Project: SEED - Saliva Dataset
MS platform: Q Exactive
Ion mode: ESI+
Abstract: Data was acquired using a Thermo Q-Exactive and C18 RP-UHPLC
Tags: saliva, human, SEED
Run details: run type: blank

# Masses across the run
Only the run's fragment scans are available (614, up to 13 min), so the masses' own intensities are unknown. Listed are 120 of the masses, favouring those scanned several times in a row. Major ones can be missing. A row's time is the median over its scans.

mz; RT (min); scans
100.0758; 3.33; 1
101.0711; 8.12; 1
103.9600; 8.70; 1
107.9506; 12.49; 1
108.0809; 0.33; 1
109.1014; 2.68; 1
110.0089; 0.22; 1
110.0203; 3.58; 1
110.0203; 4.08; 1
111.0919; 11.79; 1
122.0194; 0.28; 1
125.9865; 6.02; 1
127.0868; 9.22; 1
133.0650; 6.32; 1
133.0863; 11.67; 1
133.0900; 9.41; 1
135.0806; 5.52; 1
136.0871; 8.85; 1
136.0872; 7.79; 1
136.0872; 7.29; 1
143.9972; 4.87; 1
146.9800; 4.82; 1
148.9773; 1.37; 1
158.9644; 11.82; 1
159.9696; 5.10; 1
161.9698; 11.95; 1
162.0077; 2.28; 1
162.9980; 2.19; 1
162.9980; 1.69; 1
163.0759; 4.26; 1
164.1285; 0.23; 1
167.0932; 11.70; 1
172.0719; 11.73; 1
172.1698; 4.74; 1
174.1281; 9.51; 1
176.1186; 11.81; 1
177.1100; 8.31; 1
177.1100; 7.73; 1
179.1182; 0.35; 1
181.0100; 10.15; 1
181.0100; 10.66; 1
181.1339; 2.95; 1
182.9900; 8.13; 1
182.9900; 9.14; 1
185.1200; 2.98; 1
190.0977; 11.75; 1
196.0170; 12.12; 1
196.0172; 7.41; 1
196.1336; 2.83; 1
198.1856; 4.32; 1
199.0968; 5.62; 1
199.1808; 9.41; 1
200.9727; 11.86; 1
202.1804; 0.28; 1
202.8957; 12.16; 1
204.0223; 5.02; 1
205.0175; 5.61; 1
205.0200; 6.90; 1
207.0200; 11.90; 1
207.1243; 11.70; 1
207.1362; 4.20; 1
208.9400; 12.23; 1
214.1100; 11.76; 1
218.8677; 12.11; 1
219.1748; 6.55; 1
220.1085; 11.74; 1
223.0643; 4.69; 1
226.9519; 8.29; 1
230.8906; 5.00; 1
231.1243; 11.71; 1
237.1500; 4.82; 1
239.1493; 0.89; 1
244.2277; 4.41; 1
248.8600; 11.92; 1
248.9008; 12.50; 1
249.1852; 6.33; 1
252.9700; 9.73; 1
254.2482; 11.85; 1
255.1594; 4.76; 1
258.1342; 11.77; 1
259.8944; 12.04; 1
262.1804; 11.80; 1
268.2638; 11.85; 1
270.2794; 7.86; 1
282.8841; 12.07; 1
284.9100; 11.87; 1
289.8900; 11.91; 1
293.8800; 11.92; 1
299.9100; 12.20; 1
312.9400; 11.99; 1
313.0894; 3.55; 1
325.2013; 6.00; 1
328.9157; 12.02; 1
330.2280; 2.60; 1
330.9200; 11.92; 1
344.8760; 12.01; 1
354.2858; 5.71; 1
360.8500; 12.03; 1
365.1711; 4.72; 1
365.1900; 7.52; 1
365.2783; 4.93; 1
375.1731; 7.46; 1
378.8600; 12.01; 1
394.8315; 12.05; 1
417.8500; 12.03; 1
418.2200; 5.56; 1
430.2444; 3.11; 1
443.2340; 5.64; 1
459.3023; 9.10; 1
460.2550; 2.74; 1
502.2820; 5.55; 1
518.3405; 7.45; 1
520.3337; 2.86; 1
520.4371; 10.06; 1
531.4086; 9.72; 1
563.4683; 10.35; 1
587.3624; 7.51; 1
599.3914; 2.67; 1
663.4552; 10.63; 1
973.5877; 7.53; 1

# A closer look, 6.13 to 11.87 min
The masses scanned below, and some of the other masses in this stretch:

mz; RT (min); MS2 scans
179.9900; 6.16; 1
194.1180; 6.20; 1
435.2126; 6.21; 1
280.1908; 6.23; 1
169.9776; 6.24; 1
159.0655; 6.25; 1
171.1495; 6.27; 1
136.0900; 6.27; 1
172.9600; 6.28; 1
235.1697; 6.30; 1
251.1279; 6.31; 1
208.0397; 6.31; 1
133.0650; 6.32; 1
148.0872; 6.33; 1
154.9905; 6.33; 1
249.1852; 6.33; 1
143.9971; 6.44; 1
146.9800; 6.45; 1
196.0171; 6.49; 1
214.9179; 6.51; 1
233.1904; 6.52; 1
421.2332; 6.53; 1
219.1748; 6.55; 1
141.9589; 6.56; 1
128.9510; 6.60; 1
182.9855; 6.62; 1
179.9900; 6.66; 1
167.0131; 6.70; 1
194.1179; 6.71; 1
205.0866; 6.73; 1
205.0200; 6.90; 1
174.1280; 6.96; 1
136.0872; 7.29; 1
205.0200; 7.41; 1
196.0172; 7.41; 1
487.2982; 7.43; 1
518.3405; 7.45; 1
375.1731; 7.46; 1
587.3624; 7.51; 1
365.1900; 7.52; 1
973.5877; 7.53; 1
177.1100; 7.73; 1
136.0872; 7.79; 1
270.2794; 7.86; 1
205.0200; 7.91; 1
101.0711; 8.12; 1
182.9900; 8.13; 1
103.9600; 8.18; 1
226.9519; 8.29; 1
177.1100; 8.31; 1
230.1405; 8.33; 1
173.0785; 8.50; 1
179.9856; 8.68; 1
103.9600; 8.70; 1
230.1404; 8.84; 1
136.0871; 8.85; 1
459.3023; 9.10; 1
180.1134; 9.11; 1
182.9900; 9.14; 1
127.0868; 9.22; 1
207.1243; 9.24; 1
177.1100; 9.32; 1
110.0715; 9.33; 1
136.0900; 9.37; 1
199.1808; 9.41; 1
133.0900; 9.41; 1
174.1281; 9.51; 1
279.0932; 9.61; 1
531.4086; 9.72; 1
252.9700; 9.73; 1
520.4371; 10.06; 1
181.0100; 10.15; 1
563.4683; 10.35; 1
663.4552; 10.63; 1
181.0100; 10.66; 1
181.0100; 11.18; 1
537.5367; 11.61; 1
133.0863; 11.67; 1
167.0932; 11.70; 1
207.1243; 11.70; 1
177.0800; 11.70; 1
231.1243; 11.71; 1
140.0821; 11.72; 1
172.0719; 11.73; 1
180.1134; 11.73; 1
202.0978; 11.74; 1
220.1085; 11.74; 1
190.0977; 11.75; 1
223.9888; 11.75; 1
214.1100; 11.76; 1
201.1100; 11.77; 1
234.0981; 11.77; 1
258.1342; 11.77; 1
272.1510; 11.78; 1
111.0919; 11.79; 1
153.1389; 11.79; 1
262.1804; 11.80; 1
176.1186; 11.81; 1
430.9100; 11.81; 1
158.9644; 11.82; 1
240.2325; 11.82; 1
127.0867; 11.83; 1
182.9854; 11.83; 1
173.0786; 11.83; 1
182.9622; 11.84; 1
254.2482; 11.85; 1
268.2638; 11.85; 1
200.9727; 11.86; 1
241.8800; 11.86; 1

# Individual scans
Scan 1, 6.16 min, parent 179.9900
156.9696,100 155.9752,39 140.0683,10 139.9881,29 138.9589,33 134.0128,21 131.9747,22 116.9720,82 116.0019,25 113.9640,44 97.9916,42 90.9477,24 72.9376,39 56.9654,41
Reads as inorganic or metal-containing ion.

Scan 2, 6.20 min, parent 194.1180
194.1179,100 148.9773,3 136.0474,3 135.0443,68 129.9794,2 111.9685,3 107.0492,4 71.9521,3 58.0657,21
[M]+ of C11H16NO2; best candidate, uncertain: (4-carboxyphenyl)methyl-trimethylazanium, C[N+](C)(C)Cc1ccc(C(=O)O)cc1.
Assigned peaks: 58.0657 = C3H8N+; 107.0492 = C7H7O+ (loss of C4H9NO); 135.0443 = C8H7O2+ (loss of C3H9N); 194.1179 = precursor
Candidates for C11H16NO2 [M]+, with the chance of each: (4-carboxyphenyl)methyl-trimethylazanium, C[N+](C)(C)Cc1ccc(C(=O)O)cc1 0.58; (3-carboxyphenyl)methyl-trimethylazanium, C[N+](C)(C)Cc1cccc(C(=O)O)c1 0.06; other 0.36

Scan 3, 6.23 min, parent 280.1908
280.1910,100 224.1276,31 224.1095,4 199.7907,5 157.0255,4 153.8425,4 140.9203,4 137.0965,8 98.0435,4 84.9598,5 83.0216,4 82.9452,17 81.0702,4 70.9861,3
Tentative composition C16H26NO3+.

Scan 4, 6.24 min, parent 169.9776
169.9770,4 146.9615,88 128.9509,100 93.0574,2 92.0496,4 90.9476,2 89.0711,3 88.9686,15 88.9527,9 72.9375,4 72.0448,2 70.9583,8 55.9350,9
Reads as inorganic or metal-containing ion.

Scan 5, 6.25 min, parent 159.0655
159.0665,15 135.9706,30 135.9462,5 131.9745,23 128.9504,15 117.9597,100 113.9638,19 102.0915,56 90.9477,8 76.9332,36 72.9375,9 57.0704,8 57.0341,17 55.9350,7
Tentative composition C7H11O4+. A better scan would help confirm this. Some main peaks are unassigned, so the spectrum may be mixed.

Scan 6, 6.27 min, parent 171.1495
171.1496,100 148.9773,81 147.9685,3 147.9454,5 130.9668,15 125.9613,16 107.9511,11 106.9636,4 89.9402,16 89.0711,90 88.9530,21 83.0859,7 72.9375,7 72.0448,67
Composition C9H19N2O+; not identified further.

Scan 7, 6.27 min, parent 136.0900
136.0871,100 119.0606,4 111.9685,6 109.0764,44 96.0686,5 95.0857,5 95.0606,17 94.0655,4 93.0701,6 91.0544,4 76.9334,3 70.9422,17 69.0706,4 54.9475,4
No confident match or formula.

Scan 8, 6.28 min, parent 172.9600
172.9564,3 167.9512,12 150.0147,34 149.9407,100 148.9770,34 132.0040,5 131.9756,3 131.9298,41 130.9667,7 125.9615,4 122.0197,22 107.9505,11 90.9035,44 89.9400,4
Reads as inorganic or metal-containing ion.

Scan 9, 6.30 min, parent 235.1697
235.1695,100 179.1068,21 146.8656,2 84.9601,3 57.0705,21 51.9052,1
[M+H]+ of C15H22O2; a weak lead is 3,5-Ditert-butyl-4-hydroxybenzaldehyde, CC(C)(C)c1cc(C=O)cc(C(C)(C)C)c1O or something close to it.
Assigned peaks: 57.0705 = C4H9+; 179.1068 = C11H15O2+ (loss of C4H8); 235.1695 = precursor
Candidates for C15H22O2 [M+H]+, with the chance of each: 3,5-Ditert-butyl-4-hydroxybenzaldehyde, CC(C)(C)c1cc(C=O)cc(C(C)(C)C)c1O 0.48; 3,5-Di-tert-butylsalicylaldehyde, CC(C)(C)c1cc(C=O)c(O)c(C(C)(C)C)c1 0.09; other 0.43

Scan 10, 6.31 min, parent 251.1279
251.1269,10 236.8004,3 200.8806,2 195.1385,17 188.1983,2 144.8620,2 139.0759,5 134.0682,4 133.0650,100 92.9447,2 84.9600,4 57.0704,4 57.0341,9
Tentative composition C14H19O4+.
Assigned peaks: 57.0341 = C3H5O+; 133.0650 = C9H9O+; 139.0759 = C8H11O2+; 195.1385 = C12H19O2+ (loss of C2O2); 251.1269 = precursor

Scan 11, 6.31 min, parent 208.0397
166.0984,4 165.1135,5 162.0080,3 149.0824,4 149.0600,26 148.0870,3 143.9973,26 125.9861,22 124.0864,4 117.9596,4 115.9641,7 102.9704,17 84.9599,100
Reads as inorganic or metal-containing ion.

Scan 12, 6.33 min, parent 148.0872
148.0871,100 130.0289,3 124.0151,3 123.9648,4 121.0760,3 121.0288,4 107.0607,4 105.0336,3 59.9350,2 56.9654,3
Composition C8H10N3+; not identified further. A better scan would help confirm this.

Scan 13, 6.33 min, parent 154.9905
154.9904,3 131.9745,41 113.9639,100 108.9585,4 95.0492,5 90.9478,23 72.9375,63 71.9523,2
Reads as inorganic or metal-containing ion.

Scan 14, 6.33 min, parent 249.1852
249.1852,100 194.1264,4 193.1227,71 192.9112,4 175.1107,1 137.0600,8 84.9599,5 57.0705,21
Likely 3',5'-Bis(tert-butyl)-4'-hydroxyacetophenone, CC(=O)c1cc(C(C)(C)C)c(O)c(C(C)(C)C)c1 (C16H24O2, [M+H]+).
Assigned peaks: 57.0705 = C4H9+ (piece *C(C)(C)C); 137.0600 = C8H9O2+; 193.1227 = C12H17O2+ (piece *c1cc(C(C)=O)cc(C(C)(C)C)c1O); 249.1852 = precursor
Candidates for C16H24O2 [M+H]+, with the chance of each: 3',5'-Bis(tert-butyl)-4'-hydroxyacetophenone, CC(=O)c1cc(C(C)(C)C)c(O)c(C(C)(C)C)c1 0.75; 1-(3,5-ditert-butyl-2-hydroxyphenyl)ethanone, CC(=O)c1cc(C(C)(C)C)cc(C(C)(C)C)c1O 0.03; 7-tert-butyl-2,2,8-trimethyl-3,4-dihydrochromen-6-ol, Cc1c2c(cc(O)c1C(C)(C)C)CCC(C)(C)O2 0.03; other 0.19

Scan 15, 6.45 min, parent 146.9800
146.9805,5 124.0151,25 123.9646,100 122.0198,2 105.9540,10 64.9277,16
Reads as inorganic or metal-containing ion. A better scan would help confirm this.

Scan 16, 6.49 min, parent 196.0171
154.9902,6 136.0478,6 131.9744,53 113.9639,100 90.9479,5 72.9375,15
Reads as inorganic or metal-containing ion.

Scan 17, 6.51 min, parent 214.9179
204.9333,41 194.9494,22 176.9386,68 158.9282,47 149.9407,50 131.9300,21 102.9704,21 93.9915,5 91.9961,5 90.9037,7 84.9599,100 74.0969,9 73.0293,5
Reads as inorganic or metal-containing ion.

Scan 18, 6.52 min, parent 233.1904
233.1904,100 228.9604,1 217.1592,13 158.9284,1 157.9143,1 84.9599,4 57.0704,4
C16H25O+; most likely C16H24O as [M+H]+. No structure assigned. A better scan would help confirm this.
Assigned peaks: 57.0704 = C4H9+; 217.1592 = C15H21O+ (loss of CH4); 233.1904 = precursor
Candidates for C16H24O [M+H]+, with the chance of each: 1-(3,5-ditert-butylphenyl)ethanone, CC(=O)c1cc(C(C)(C)C)cc(C(C)(C)C)c1 0.15; 2,6-ditert-butyl-4-ethenylphenol, C=Cc1cc(C(C)(C)C)c(O)c(C(C)(C)C)c1 0.11; other 0.74

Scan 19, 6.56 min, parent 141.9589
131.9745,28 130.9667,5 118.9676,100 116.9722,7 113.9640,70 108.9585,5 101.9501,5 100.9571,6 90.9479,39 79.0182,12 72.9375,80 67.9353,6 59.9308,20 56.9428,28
Reads as inorganic or metal-containing ion.

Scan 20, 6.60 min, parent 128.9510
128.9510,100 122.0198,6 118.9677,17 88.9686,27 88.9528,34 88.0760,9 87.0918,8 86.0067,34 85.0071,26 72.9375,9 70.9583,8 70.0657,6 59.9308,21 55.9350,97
Reads as inorganic or metal-containing ion.

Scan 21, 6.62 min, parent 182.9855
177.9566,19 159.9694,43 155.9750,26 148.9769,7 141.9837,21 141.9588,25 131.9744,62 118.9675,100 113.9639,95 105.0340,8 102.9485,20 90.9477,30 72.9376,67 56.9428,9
Reads as inorganic or metal-containing ion.

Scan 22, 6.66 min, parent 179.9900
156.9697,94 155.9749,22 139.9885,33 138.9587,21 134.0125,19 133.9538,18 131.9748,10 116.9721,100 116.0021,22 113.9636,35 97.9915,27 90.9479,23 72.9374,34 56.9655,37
Reads as inorganic or metal-containing ion.

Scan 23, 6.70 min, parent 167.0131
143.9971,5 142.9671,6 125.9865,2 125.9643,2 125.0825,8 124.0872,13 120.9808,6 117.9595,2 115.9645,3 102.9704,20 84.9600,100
Reads as calcium adduct ion (CaC5H7N2O2+).

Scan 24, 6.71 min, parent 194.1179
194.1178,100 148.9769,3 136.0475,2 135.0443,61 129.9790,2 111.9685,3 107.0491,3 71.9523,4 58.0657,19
[M]+ of C11H16NO2; best candidate, uncertain: (4-carboxyphenyl)methyl-trimethylazanium, C[N+](C)(C)Cc1ccc(C(=O)O)cc1.
Assigned peaks: 58.0657 = C3H8N+; 107.0491 = C7H7O+ (loss of C4H9NO); 135.0443 = C8H7O2+ (loss of C3H9N); 194.1178 = precursor
Candidates for C11H16NO2 [M]+, with the chance of each: (4-carboxyphenyl)methyl-trimethylazanium, C[N+](C)(C)Cc1ccc(C(=O)O)cc1 0.58; (3-carboxyphenyl)methyl-trimethylazanium, C[N+](C)(C)Cc1cccc(C(=O)O)c1 0.06; other 0.36

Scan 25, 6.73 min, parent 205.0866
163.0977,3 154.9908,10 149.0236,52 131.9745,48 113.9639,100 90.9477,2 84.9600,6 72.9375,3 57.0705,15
Composition C12H13O3+; not identified further. A better scan would help confirm this. Some main peaks are unassigned, so the spectrum may be mixed.

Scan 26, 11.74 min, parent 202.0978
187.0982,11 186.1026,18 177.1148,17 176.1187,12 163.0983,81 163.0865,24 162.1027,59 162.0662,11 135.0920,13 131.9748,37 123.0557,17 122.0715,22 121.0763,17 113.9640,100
Tentative composition C11H12N3O+. A better scan would help confirm this. Some main peaks are unassigned, so the spectrum may be mixed.

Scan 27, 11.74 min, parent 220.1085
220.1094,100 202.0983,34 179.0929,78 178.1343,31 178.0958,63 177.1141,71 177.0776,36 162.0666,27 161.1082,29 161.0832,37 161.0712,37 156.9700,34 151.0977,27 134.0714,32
Tentative composition C11H14N3O2+. This ion alone may not settle the call.
Assigned peaks: 134.0714 = C7H8N3+ (loss of C4H6O2); 161.0712 = C9H9N2O+ (loss of C2H5NO); 161.0832 = C10H11NO+•; 161.1082 = C10H13N2+ (loss of CHNO2); 162.0666 = C8H8N3O+ (loss of C3H6O); 177.0776 = C10H11NO2+•; 202.0983 = C11H12N3O+ (loss of H2O); 220.1094 = precursor

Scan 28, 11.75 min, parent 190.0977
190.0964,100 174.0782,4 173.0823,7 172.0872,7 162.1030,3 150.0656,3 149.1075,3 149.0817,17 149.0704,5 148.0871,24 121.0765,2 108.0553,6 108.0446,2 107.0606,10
C10H12N3O+; most likely C10H11N3O as [M+H]+. No structure assigned.
Assigned peaks: 107.0606 = C6H7N2+ (loss of C4H5NO); 108.0446 = C6H6NO+ (loss of C4H6N2); 108.0553 = C5H6N3+ (loss of C5H6O); 121.0765 = C7H9N2+ (loss of C3H3NO); 148.0871 = C8H10N3+ (loss of C2H2O); 149.0704 = C8H9N2O+ (loss of C2H3N); 150.0656 = C7H8N3O+ (loss of C3H4); 162.1030 = C9H12N3+ (loss of CO); 172.0872 = C10H10N3+ (loss of H2O); 174.0782 = C10H10N2O+•; 190.0964 = precursor
Candidates for C10H11N3O [M+H]+, with the chance of each: Cc1cc(C)n2c(=O)cc(C)nc2n1 (in silico) 0.10; other 0.90

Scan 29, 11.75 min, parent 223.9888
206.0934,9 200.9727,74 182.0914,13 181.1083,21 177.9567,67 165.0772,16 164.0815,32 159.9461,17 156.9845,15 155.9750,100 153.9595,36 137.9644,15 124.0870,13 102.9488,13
Reads as inorganic or metal-containing ion.

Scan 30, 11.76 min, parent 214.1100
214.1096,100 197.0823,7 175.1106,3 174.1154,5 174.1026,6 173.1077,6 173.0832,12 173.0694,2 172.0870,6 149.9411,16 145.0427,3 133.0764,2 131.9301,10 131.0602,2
Tentative composition C11H12N5+. A better scan would help confirm this.

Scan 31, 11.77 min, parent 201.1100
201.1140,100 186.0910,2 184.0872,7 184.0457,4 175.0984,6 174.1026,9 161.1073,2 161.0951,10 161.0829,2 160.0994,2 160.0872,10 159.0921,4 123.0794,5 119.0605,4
No annotation.

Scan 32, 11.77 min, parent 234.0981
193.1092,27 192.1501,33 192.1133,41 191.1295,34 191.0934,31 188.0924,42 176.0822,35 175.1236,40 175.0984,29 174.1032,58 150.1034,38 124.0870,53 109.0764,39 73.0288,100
Composition C9H16NO6+; not identified further. A better scan would help confirm this.

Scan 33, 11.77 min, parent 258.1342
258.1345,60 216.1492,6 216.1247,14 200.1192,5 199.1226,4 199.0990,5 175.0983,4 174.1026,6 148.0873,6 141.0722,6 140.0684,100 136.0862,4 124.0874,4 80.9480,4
Precursor loses C2H2O to 216.1247.

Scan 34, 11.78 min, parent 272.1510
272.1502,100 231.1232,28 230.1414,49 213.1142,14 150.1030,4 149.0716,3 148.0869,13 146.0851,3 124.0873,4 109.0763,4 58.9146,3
Composition C14H18N5O+; not identified further. This ion alone may not settle the call.
Assigned peaks: 109.0763 = C6H9N2+; 124.0873 = C6H10N3+; 148.0869 = C8H10N3+; 149.0716 = C8H9N2O+; 150.1030 = C8H12N3+; 213.1142 = C12H13N4+ (loss of C2H5NO); 231.1232 = C12H15N4O+ (loss of C2H3N); 272.1502 = precursor

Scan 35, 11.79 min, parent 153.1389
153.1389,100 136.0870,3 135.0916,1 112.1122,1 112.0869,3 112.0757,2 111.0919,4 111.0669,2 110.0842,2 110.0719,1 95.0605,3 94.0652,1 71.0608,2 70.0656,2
Tentative composition C9H17N2+.
Assigned peaks: 70.0656 = C4H8N+ (loss of C5H9N); 71.0608 = C3H7N2+ (loss of C6H10); 94.0652 = C6H8N+ (loss of C3H9N); 95.0605 = C5H7N2+ (loss of C4H10); 111.0919 = C6H11N2+ (loss of C3H6); 112.1122 = C7H14N+ (loss of C2H3N); 153.1389 = precursor

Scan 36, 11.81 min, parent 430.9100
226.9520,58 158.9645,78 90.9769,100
Reads as salt cluster ion.

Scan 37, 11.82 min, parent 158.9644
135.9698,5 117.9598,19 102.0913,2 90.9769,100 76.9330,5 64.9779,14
Reads as salt cluster ion.

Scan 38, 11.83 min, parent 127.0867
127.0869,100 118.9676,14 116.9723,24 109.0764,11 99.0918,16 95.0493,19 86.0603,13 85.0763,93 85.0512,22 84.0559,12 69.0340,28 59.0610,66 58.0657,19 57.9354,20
C6H11N2O+; most likely C6H10N2O as [M+H]+. No structure assigned.
Assigned peaks: 58.0657 = C3H8N+ (loss of C3H3NO); 59.0610 = C2H7N2+ (loss of C4H4O); 69.0340 = C4H5O+ (loss of C2H6N2); 85.0763 = C4H9N2+ (loss of C2H2O); 86.0603 = C4H8NO+ (loss of C2H3N); 99.0918 = C5H11N2+ (loss of CO); 109.0764 = C6H9N2+ (loss of H2O); 127.0869 = precursor
Candidates for C6H10N2O [M+H]+, with the chance of each: 2,4-dimethyl-4,5-dihydro-1H-pyrimidin-6-one, CC1=NC(C)CC(=O)N1 0.45; 2-methyl-1,4,5,6-tetrahydro-1,3-diazepin-7-one, CC1=NCCCC(=O)N1 0.06; other 0.49

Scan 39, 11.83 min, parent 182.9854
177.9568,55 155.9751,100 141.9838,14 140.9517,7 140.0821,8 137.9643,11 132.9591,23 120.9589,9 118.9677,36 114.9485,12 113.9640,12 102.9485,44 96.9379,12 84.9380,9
Reads as inorganic or metal-containing ion.

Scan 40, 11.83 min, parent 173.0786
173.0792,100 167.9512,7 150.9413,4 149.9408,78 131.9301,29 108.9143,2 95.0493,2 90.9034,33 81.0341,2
Reads as inorganic or metal-containing ion.

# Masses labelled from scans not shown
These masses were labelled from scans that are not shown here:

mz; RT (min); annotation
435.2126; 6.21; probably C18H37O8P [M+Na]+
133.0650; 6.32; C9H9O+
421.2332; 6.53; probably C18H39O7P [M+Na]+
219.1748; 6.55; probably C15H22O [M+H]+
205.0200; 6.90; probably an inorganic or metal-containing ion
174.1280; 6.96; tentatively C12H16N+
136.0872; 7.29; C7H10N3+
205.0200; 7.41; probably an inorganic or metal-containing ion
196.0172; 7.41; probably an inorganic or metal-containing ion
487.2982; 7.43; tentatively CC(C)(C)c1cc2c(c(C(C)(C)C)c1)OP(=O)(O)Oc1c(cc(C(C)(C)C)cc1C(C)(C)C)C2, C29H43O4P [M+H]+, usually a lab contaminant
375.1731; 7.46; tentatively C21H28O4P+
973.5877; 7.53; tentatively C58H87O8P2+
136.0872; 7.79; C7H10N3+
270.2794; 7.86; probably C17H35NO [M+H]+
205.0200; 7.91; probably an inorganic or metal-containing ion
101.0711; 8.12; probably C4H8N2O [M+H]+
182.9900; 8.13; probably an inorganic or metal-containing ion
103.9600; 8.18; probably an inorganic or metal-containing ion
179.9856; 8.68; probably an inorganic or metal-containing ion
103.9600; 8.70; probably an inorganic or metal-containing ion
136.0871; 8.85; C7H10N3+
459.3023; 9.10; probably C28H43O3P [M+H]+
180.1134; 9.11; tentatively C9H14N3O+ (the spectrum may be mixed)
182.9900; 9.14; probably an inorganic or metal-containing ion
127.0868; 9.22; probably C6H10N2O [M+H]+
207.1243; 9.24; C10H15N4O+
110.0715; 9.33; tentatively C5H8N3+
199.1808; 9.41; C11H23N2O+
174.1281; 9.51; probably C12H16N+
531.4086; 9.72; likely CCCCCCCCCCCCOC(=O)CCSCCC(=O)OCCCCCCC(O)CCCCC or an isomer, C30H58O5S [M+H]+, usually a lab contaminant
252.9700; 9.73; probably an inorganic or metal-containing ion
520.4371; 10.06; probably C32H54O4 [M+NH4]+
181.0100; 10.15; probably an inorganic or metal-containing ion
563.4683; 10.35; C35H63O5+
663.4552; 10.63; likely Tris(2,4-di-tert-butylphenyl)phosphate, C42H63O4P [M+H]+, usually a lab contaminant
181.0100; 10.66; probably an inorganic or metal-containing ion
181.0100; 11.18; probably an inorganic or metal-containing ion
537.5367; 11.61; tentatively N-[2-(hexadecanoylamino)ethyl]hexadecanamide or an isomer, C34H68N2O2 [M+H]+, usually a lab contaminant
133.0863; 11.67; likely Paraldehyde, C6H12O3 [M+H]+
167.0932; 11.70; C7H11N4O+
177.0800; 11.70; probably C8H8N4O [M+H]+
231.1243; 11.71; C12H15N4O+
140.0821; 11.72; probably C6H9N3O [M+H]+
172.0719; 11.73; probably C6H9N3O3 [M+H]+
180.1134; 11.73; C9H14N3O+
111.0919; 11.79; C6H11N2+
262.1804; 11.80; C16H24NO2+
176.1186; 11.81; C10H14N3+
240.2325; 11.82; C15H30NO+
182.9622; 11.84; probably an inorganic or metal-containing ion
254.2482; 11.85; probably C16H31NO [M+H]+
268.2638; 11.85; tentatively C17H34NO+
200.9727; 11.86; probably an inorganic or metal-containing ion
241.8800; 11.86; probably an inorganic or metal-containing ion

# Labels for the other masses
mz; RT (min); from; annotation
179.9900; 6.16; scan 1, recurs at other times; probably an inorganic or metal-containing ion (perhaps background, or a peak's tail)
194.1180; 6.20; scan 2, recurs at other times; tentatively (4-carboxyphenyl)methyl-trimethylazanium, C11H16NO2 [M]+, usually a lab contaminant (perhaps background, or a peak's tail)
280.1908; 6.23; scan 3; tentatively C16H26NO3+
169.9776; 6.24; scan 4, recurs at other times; probably an inorganic or metal-containing ion (perhaps background, or a peak's tail)
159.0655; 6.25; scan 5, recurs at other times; tentatively C7H11O4+ (the spectrum may be mixed) (perhaps background, or a peak's tail)
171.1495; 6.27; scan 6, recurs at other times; probably C9H19N2O+ (perhaps background, or a peak's tail)
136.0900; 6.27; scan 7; unknown
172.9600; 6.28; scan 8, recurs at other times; probably an inorganic or metal-containing ion (perhaps background, or a peak's tail)
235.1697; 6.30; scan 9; tentatively 3,5-Ditert-butyl-4-hydroxybenzaldehyde or an isomer, C15H22O2 [M+H]+, usually a lab contaminant
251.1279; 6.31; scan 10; tentatively C14H19O4+
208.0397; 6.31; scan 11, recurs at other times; probably an inorganic or metal-containing ion (perhaps background, or a peak's tail)
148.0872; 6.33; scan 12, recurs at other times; probably C8H10N3+ (perhaps background, or a peak's tail)
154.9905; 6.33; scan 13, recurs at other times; probably an inorganic or metal-containing ion (perhaps background, or a peak's tail)
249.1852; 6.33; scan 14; likely 3',5'-Bis(tert-butyl)-4'-hydroxyacetophenone, C16H24O2 [M+H]+, usually a lab contaminant
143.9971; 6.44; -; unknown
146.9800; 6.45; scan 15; probably an inorganic or metal-containing ion
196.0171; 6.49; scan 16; probably an inorganic or metal-containing ion
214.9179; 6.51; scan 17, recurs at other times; probably an inorganic or metal-containing ion (perhaps background, or a peak's tail)
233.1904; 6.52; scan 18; probably C16H24O [M+H]+
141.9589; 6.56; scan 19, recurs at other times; probably an inorganic or metal-containing ion (perhaps background, or a peak's tail)
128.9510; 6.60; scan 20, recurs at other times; probably an inorganic or metal-containing ion (perhaps background, or a peak's tail)
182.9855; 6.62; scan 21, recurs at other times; probably an inorganic or metal-containing ion (perhaps background, or a peak's tail)
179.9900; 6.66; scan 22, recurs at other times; probably an inorganic or metal-containing ion (perhaps background, or a peak's tail)
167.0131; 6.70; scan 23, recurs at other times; probably a calcium adduct ion (perhaps background, or a peak's tail)
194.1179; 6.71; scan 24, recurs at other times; tentatively (4-carboxyphenyl)methyl-trimethylazanium, C11H16NO2 [M]+, usually a lab contaminant (perhaps background, or a peak's tail)
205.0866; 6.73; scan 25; probably C12H13O3+ (the spectrum may be mixed)
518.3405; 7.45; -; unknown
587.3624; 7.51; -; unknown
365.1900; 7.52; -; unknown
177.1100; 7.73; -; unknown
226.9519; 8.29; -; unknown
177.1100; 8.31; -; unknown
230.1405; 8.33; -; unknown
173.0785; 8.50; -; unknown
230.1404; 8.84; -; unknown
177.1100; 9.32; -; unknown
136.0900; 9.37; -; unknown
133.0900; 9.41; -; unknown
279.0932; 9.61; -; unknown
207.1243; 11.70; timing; probably [M+NH4]+ of the molecule that gives 190.0977 (C10H11N3O)
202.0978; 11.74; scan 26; tentatively C11H12N3O+ (the spectrum may be mixed)
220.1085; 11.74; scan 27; tentatively C11H14N3O2+
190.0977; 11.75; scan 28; probably C10H11N3O [M+H]+
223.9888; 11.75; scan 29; probably an inorganic or metal-containing ion
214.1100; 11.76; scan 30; tentatively C11H12N5+
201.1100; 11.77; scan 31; unknown
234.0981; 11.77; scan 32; probably C9H16NO6+
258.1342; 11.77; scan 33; unknown
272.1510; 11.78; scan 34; probably C14H18N5O+
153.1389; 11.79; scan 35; tentatively C9H17N2+
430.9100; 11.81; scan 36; probably a salt cluster ion
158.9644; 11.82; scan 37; probably a salt cluster ion
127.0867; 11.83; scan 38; probably C6H10N2O [M+H]+
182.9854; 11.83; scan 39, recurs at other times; probably an inorganic or metal-containing ion (perhaps background, or a peak's tail)
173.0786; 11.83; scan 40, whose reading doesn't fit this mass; unknown

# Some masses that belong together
- At 11.75 min, 2 masses probably come from one molecule, C10H11N3O: 190.0977 [M+H]+ and 207.1243 [M+NH4]+.